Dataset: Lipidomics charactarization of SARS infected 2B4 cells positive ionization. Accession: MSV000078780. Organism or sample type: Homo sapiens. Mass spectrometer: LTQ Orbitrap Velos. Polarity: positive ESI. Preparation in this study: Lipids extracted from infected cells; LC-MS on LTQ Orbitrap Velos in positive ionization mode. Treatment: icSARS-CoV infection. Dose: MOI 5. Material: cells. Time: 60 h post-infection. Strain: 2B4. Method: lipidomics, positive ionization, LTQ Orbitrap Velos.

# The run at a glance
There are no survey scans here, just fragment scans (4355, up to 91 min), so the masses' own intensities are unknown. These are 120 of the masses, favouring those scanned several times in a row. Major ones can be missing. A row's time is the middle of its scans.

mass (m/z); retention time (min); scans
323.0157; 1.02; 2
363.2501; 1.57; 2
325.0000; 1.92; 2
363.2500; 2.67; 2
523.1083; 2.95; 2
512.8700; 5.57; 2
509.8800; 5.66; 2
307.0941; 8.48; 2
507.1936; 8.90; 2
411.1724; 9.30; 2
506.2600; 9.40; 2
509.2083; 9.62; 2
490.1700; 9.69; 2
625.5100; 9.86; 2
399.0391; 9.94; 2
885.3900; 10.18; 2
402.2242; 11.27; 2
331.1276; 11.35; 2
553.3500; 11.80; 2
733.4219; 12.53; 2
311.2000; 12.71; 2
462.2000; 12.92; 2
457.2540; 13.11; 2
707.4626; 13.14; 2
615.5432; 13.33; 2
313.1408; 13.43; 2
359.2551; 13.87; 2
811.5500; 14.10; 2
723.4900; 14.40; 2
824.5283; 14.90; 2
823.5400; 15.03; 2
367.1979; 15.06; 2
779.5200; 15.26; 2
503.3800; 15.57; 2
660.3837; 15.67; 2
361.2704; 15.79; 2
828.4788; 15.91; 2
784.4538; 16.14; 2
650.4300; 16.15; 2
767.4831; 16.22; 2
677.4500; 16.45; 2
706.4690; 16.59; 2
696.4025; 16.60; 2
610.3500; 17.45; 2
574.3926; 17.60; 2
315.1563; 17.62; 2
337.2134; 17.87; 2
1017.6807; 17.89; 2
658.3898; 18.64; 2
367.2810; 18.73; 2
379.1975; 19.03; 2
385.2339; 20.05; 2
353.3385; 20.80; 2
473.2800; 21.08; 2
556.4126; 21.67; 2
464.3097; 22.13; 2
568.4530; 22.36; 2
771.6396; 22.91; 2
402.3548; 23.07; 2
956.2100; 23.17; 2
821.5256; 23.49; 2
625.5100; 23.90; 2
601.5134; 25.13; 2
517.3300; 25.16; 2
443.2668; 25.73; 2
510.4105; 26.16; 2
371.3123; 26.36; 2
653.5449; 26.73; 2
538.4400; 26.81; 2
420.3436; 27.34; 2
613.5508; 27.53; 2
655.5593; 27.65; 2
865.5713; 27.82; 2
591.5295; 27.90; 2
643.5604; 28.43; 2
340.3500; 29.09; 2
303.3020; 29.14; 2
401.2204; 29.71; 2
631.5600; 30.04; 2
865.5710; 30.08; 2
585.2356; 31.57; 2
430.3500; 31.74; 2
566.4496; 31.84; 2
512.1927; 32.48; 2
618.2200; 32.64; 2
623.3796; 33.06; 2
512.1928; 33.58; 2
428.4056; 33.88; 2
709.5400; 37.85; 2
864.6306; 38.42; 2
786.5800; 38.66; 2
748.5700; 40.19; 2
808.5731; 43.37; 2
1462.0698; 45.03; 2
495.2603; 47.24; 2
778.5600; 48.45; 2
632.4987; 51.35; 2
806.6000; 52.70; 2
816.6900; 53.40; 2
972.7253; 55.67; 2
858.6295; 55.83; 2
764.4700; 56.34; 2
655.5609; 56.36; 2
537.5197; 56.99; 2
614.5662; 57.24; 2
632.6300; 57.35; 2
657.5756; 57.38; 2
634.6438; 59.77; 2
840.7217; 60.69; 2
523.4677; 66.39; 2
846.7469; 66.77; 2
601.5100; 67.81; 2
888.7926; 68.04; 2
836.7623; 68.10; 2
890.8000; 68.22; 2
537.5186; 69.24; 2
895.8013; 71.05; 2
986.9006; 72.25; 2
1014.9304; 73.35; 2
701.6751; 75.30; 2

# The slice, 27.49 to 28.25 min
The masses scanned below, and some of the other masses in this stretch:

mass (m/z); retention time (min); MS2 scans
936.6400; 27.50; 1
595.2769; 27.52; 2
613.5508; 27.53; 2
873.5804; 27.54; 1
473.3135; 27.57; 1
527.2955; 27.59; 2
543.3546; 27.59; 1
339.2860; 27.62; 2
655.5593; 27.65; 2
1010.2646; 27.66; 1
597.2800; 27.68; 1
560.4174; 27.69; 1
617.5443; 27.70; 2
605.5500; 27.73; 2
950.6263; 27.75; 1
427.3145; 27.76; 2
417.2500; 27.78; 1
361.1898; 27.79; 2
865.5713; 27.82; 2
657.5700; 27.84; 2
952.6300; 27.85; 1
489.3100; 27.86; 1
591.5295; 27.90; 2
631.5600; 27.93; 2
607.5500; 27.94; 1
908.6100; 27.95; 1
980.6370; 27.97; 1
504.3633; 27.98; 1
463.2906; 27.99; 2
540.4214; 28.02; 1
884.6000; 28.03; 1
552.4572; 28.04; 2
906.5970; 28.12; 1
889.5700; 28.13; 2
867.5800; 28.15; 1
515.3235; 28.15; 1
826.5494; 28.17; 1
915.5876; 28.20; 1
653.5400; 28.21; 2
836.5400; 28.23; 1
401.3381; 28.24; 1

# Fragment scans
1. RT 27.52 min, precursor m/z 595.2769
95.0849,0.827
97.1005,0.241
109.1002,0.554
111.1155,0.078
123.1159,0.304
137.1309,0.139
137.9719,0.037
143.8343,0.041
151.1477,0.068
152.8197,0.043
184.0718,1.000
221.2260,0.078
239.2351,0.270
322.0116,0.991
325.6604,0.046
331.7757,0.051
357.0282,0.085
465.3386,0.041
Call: Small ions: 137.1309 C10H17+, 123.1159 C9H15+, 111.1155 C8H15+, 109.1002 C8H13+, 97.1005 C7H13+, 95.0849 C7H11+.

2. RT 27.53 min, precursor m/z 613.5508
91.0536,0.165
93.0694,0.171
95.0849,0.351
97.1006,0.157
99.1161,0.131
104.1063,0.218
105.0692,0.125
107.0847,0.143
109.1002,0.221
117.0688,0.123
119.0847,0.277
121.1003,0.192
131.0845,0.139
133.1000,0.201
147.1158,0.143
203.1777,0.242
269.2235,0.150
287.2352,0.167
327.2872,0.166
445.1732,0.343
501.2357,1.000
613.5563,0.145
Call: Best ion formula, uncertain: C41H73O3+.
Peak formulas, by exact mass:
  613.5563 C41H73O3+ precursor
  327.2872 C20H39O3+
  287.2352 C20H31O+
  269.2235 C20H29+
  203.1777 C15H23+
  147.1158 C11H15+
  133.1000 C10H13+
  131.0845 C10H11+
  121.1003 C9H13+
  119.0847 C9H11+
  117.0688 C9H9+
  109.1002 C8H13+
  107.0847 C8H11+
  105.0692 C8H9+
  99.1161 C7H15+
  97.1006 C7H13+
  95.0849 C7H11+
  93.0694 C7H9+
  91.0536 C7H7+
Candidates for C41H72O3 [M+H]+, with the chance of each:
  0.09 CCCCCC=CCC=CCC=CCC=CCCCC(=O)OC(=O)CCCCCCCCCCCCCCCCCCCC (in silico)
  0.03 CCCCCC=CCC=CCC=CCC=CCCCC(=O)OCC(=O)CCCCCCCCCCCCCCCCCCC (in silico)
  0.03 CCCCCC=CCC=CCC=CCC=CCCCC(=O)OCCCCCCCCCCCCCCCCCCCCC=O (in silico)
  0.85 none of these

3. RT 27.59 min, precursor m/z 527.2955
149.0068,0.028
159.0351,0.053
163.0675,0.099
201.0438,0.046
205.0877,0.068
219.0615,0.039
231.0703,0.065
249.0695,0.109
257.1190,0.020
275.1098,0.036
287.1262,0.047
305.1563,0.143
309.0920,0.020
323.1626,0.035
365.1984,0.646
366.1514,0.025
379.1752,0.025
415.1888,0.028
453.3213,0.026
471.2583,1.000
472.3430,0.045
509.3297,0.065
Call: Best ion formula, uncertain: C31H43O7+. A better scan would help confirm this.

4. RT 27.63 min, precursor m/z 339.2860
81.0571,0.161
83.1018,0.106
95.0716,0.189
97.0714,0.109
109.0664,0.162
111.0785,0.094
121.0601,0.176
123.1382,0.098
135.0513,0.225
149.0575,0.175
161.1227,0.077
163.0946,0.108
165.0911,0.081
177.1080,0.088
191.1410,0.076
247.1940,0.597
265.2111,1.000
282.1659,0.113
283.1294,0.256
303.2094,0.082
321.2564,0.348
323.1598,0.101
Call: The ion is C21H39O3+. A better scan would help confirm this. Some main peaks are unassigned, so the spectrum may be mixed.

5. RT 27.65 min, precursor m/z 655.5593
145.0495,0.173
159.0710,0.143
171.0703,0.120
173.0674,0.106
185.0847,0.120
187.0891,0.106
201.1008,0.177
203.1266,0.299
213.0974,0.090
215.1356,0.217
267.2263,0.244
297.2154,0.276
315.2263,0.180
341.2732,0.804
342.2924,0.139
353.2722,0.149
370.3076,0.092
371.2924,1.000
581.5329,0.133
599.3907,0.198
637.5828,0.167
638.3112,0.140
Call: The ion is C43H75O4+. A better scan would help confirm this.

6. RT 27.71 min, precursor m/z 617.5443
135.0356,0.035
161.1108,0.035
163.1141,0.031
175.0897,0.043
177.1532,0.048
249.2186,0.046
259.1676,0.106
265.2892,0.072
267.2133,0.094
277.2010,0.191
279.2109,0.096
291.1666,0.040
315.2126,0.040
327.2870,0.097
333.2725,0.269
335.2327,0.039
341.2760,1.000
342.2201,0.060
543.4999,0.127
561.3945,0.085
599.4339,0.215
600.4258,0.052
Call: The ion is C40H73O4+. A better scan would help confirm this. Some main peaks are unassigned, so the spectrum may be mixed.

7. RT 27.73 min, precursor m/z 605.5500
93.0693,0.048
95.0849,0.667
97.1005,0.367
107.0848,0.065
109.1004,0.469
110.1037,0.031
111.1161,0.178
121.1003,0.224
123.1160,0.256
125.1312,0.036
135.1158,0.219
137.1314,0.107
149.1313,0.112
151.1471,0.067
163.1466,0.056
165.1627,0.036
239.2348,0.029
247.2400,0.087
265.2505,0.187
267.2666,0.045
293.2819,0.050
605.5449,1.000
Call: Small ions: 165.1627 C12H21+, 163.1466 C12H19+, 151.1471 C11H19+, 149.1313 C11H17+, 137.1314 C10H17+, 135.1158 C10H15+, 125.1312 C9H17+, 123.1160 C9H15+, 121.1003 C9H13+, 111.1161 C8H15+, 109.1004 C8H13+, 107.0848 C8H11+, 97.1005 C7H13+, 95.0849 C7H11+, 93.0693 C7H9+.

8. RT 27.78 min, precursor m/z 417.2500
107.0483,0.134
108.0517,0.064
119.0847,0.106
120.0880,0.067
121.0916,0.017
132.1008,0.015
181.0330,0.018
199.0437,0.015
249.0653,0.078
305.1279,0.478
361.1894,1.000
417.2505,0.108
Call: Mass differences fit C4H8 to 361.1894. Small ions: 119.0847 C9H11+, 107.0483 C7H7O+.

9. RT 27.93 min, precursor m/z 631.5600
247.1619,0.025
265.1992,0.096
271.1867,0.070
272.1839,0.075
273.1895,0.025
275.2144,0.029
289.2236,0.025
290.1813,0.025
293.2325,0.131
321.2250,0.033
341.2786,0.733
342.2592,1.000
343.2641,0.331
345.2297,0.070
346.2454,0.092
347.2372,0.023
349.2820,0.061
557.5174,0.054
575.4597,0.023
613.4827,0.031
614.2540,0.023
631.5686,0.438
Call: The ion is C41H75O4+. A better scan would help confirm this. Some main peaks are unassigned, so the spectrum may be mixed.

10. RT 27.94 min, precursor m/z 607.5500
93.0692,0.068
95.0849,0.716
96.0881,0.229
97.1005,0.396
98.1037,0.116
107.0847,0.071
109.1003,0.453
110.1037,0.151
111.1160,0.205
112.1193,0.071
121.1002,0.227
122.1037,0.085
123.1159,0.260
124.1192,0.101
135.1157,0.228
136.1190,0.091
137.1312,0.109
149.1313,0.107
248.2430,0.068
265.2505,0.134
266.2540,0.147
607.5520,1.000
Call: Best ion formula, uncertain: C39H73O4+.

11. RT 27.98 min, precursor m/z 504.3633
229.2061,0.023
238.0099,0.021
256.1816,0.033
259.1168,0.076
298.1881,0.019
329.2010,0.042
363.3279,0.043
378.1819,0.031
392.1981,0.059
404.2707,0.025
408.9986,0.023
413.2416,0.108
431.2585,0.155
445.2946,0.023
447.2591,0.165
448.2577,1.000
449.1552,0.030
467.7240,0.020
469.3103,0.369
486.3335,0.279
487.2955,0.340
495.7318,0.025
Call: Best ion formula, uncertain: C30H50NO5+. A better scan would help confirm this. Some main peaks are unassigned, so the spectrum may be mixed.

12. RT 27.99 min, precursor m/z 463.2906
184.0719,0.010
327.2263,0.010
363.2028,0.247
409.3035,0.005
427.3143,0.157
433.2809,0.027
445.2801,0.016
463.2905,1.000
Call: Mass differences fit CH2O to 433.2809, HCl to 427.3143.

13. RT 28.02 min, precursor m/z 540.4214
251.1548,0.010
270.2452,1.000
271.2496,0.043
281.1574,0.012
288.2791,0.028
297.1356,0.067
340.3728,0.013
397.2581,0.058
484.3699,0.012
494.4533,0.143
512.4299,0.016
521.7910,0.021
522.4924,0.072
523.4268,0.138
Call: Best ion formula, uncertain: C31H58NO6+. A better scan would help confirm this.

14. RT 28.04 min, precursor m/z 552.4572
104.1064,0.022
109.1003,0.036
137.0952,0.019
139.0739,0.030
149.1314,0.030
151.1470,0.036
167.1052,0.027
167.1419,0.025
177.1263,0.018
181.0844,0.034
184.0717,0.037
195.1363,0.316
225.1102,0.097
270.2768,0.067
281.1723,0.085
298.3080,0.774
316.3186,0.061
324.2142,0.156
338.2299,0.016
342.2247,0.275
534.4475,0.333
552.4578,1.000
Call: Best ion formula, uncertain: C33H62NO5+. A better scan would help confirm this.
Peak formulas, by exact mass:
  552.4578 C33H62NO5+ precursor
  534.4475 C33H60NO4+
  342.2247 C18H32NO5+
  324.2142 C18H30NO4+
  316.3186 C19H42NO2+
  298.3080 C19H40NO+
  281.1723 C16H25O4+
  270.2768 C17H36NO+
  225.1102 C12H17O4+
  195.1363 C12H19O2+
  181.0844 C10H13O3+
  151.1470 C11H19+
  109.1003 C8H13+

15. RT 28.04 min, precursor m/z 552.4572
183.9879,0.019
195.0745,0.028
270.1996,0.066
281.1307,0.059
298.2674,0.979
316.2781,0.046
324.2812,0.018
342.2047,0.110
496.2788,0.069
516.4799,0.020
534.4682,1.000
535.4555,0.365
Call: Best ion formula, uncertain: C33H62NO5+. A better scan would help confirm this.

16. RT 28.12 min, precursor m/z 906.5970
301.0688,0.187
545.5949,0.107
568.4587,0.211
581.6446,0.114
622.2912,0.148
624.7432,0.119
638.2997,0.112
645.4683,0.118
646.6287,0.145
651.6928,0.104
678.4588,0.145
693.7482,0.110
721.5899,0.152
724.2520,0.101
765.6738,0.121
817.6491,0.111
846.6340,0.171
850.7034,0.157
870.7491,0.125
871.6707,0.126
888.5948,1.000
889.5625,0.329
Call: Best ion formula, uncertain: C47H89NO13P+. This ion alone may not settle the call.

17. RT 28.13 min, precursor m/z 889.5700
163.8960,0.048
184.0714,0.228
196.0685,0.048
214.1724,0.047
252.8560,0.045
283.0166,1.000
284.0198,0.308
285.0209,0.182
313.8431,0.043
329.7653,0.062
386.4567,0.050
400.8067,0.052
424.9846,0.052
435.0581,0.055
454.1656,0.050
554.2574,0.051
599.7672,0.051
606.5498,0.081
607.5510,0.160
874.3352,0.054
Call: Best ion formula, uncertain: C47H86O13P+. A better scan would help confirm this.

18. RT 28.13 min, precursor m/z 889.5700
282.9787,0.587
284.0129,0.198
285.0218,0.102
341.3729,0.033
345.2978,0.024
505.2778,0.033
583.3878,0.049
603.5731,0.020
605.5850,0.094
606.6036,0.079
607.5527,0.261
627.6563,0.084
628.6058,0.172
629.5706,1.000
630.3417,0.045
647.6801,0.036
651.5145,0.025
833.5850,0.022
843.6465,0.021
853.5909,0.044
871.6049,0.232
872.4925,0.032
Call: Tentatively the lipid PI 36:0 (C45H87O13P, [M+Na]+).
Peak formulas, by exact mass:
  285.0218 C11H9O9+

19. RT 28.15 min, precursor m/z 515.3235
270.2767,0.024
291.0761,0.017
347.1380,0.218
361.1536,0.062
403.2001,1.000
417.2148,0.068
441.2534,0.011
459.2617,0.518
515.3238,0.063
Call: C31H48O4P+; most likely C31H47O4P as [M+H]+. No structure assigned.
Peak formulas, by exact mass:
  515.3238 C31H48O4P+ precursor
  459.2617 C27H40O4P+
  417.2148 C24H34O4P+
  403.2001 C23H32O4P+
  361.1536 C20H26O4P+
  347.1380 C19H24O4P+

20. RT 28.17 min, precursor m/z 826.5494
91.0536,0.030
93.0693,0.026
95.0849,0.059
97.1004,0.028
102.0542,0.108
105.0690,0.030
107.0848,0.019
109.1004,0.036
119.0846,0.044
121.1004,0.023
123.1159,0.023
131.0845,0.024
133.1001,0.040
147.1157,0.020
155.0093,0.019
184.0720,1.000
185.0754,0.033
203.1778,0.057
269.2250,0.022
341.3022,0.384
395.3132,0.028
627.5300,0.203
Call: C45H81NO10P+; most likely C45H80NO10P as [M+H]+. No structure assigned. Class: Glycerophospholipids. A better scan would help confirm this.
Peak formulas, by exact mass:
  627.5300 C41H71O4+
  341.3022 C21H41O3+
  203.1778 C15H23+
  184.0720 C5H15NO4P+
  119.0846 C9H11+
  102.0542 C4H8NO2+
  95.0849 C7H11+
Candidates for C45H80NO10P [M+H]+, with the chance of each:
  0.20 CCCCCC=CCC=CCC=CCC=CCCCC(=O)OC(COC(=O)CCCCCCCCCCCCCCCCC)COP(=O)(O)OCCNCC(=O)O
  0.80 none of these

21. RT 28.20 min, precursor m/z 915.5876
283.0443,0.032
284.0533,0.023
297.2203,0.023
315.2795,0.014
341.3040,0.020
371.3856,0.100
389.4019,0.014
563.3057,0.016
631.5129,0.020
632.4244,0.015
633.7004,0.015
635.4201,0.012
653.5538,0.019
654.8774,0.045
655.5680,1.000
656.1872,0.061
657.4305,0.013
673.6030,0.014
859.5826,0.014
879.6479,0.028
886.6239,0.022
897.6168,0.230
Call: Best ion formula, uncertain: C49H88O13P+.

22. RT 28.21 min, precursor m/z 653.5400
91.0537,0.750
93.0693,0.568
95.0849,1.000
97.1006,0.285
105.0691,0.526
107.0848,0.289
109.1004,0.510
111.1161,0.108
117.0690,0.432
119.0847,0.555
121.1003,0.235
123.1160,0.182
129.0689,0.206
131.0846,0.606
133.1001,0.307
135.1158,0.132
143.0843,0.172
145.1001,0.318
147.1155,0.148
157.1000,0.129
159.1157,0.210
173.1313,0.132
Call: Formula candidates: C38H73N2O6+ 0.38. Small ions: 173.1313 C13H17+, 159.1157 C12H15+, 157.1000 C12H13+, 147.1155 C11H15+, 145.1001 C11H13+, 143.0843 C11H11+, 135.1158 C10H15+, 133.1001 C10H13+, 131.0846 C10H11+, 129.0689 C10H9+, 123.1160 C9H15+, 121.1003 C9H13+, 119.0847 C9H11+, 117.0690 C9H9+, 111.1161 C8H15+, 109.1004 C8H13+, 107.0848 C8H11+, 105.0691 C8H9+, 97.1006 C7H13+, 95.0849 C7H11+, 93.0693 C7H9+, 91.0537 C7H7+. Commonly read as 91.0537 (benzyl or tropylium), though other structures fit.

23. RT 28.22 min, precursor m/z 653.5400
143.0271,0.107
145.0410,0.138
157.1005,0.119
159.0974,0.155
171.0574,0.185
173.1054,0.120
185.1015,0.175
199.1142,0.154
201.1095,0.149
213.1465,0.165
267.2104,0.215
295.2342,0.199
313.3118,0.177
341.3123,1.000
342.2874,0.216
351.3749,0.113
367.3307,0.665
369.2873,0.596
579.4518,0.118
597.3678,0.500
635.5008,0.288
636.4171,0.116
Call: Small ions: 173.1054 C11H13N2+, 157.1005 C12H13+.

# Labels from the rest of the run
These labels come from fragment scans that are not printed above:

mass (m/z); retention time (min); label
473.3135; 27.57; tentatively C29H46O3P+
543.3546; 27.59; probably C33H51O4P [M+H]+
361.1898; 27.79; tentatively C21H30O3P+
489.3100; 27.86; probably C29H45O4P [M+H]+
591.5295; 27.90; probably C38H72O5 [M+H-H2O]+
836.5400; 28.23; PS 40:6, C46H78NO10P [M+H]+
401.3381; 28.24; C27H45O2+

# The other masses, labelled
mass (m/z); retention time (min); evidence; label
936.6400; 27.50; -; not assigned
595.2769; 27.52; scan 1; not assigned
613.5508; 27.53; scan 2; tentatively C41H73O3+
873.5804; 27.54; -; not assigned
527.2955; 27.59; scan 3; tentatively C31H43O7+
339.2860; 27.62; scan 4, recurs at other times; probably C21H39O3+ (the spectrum may be mixed) (perhaps background, or a peak's tail)
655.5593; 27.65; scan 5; probably C43H75O4+
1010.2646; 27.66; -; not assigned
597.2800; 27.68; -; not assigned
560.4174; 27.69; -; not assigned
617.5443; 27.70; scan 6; probably C40H73O4+ (the spectrum may be mixed)
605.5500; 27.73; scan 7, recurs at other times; not assigned (perhaps background, or a peak's tail)
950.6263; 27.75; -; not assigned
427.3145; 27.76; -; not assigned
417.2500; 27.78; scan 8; not assigned
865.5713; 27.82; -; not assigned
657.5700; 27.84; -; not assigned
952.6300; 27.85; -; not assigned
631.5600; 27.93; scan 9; probably C41H75O4+ (the spectrum may be mixed)
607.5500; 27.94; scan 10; perhaps an isotope peak of C39H73O4+
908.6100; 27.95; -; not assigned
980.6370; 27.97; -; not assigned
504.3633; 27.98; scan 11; tentatively C30H50NO5+ (the spectrum may be mixed)
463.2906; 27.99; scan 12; not assigned
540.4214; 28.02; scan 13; tentatively C31H58NO6+
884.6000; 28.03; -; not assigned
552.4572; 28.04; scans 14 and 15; tentatively C33H62NO5+
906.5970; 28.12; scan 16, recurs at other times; tentatively C47H89NO13P+ (perhaps background, or a peak's tail)
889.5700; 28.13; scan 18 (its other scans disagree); tentatively PI 36:0, C45H87O13P [M+Na]+
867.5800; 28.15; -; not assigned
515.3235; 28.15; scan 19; probably C31H47O4P [M+H]+
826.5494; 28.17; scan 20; probably C45H80NO10P [M+H]+
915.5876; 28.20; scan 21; tentatively C49H88O13P+
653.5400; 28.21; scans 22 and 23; not assigned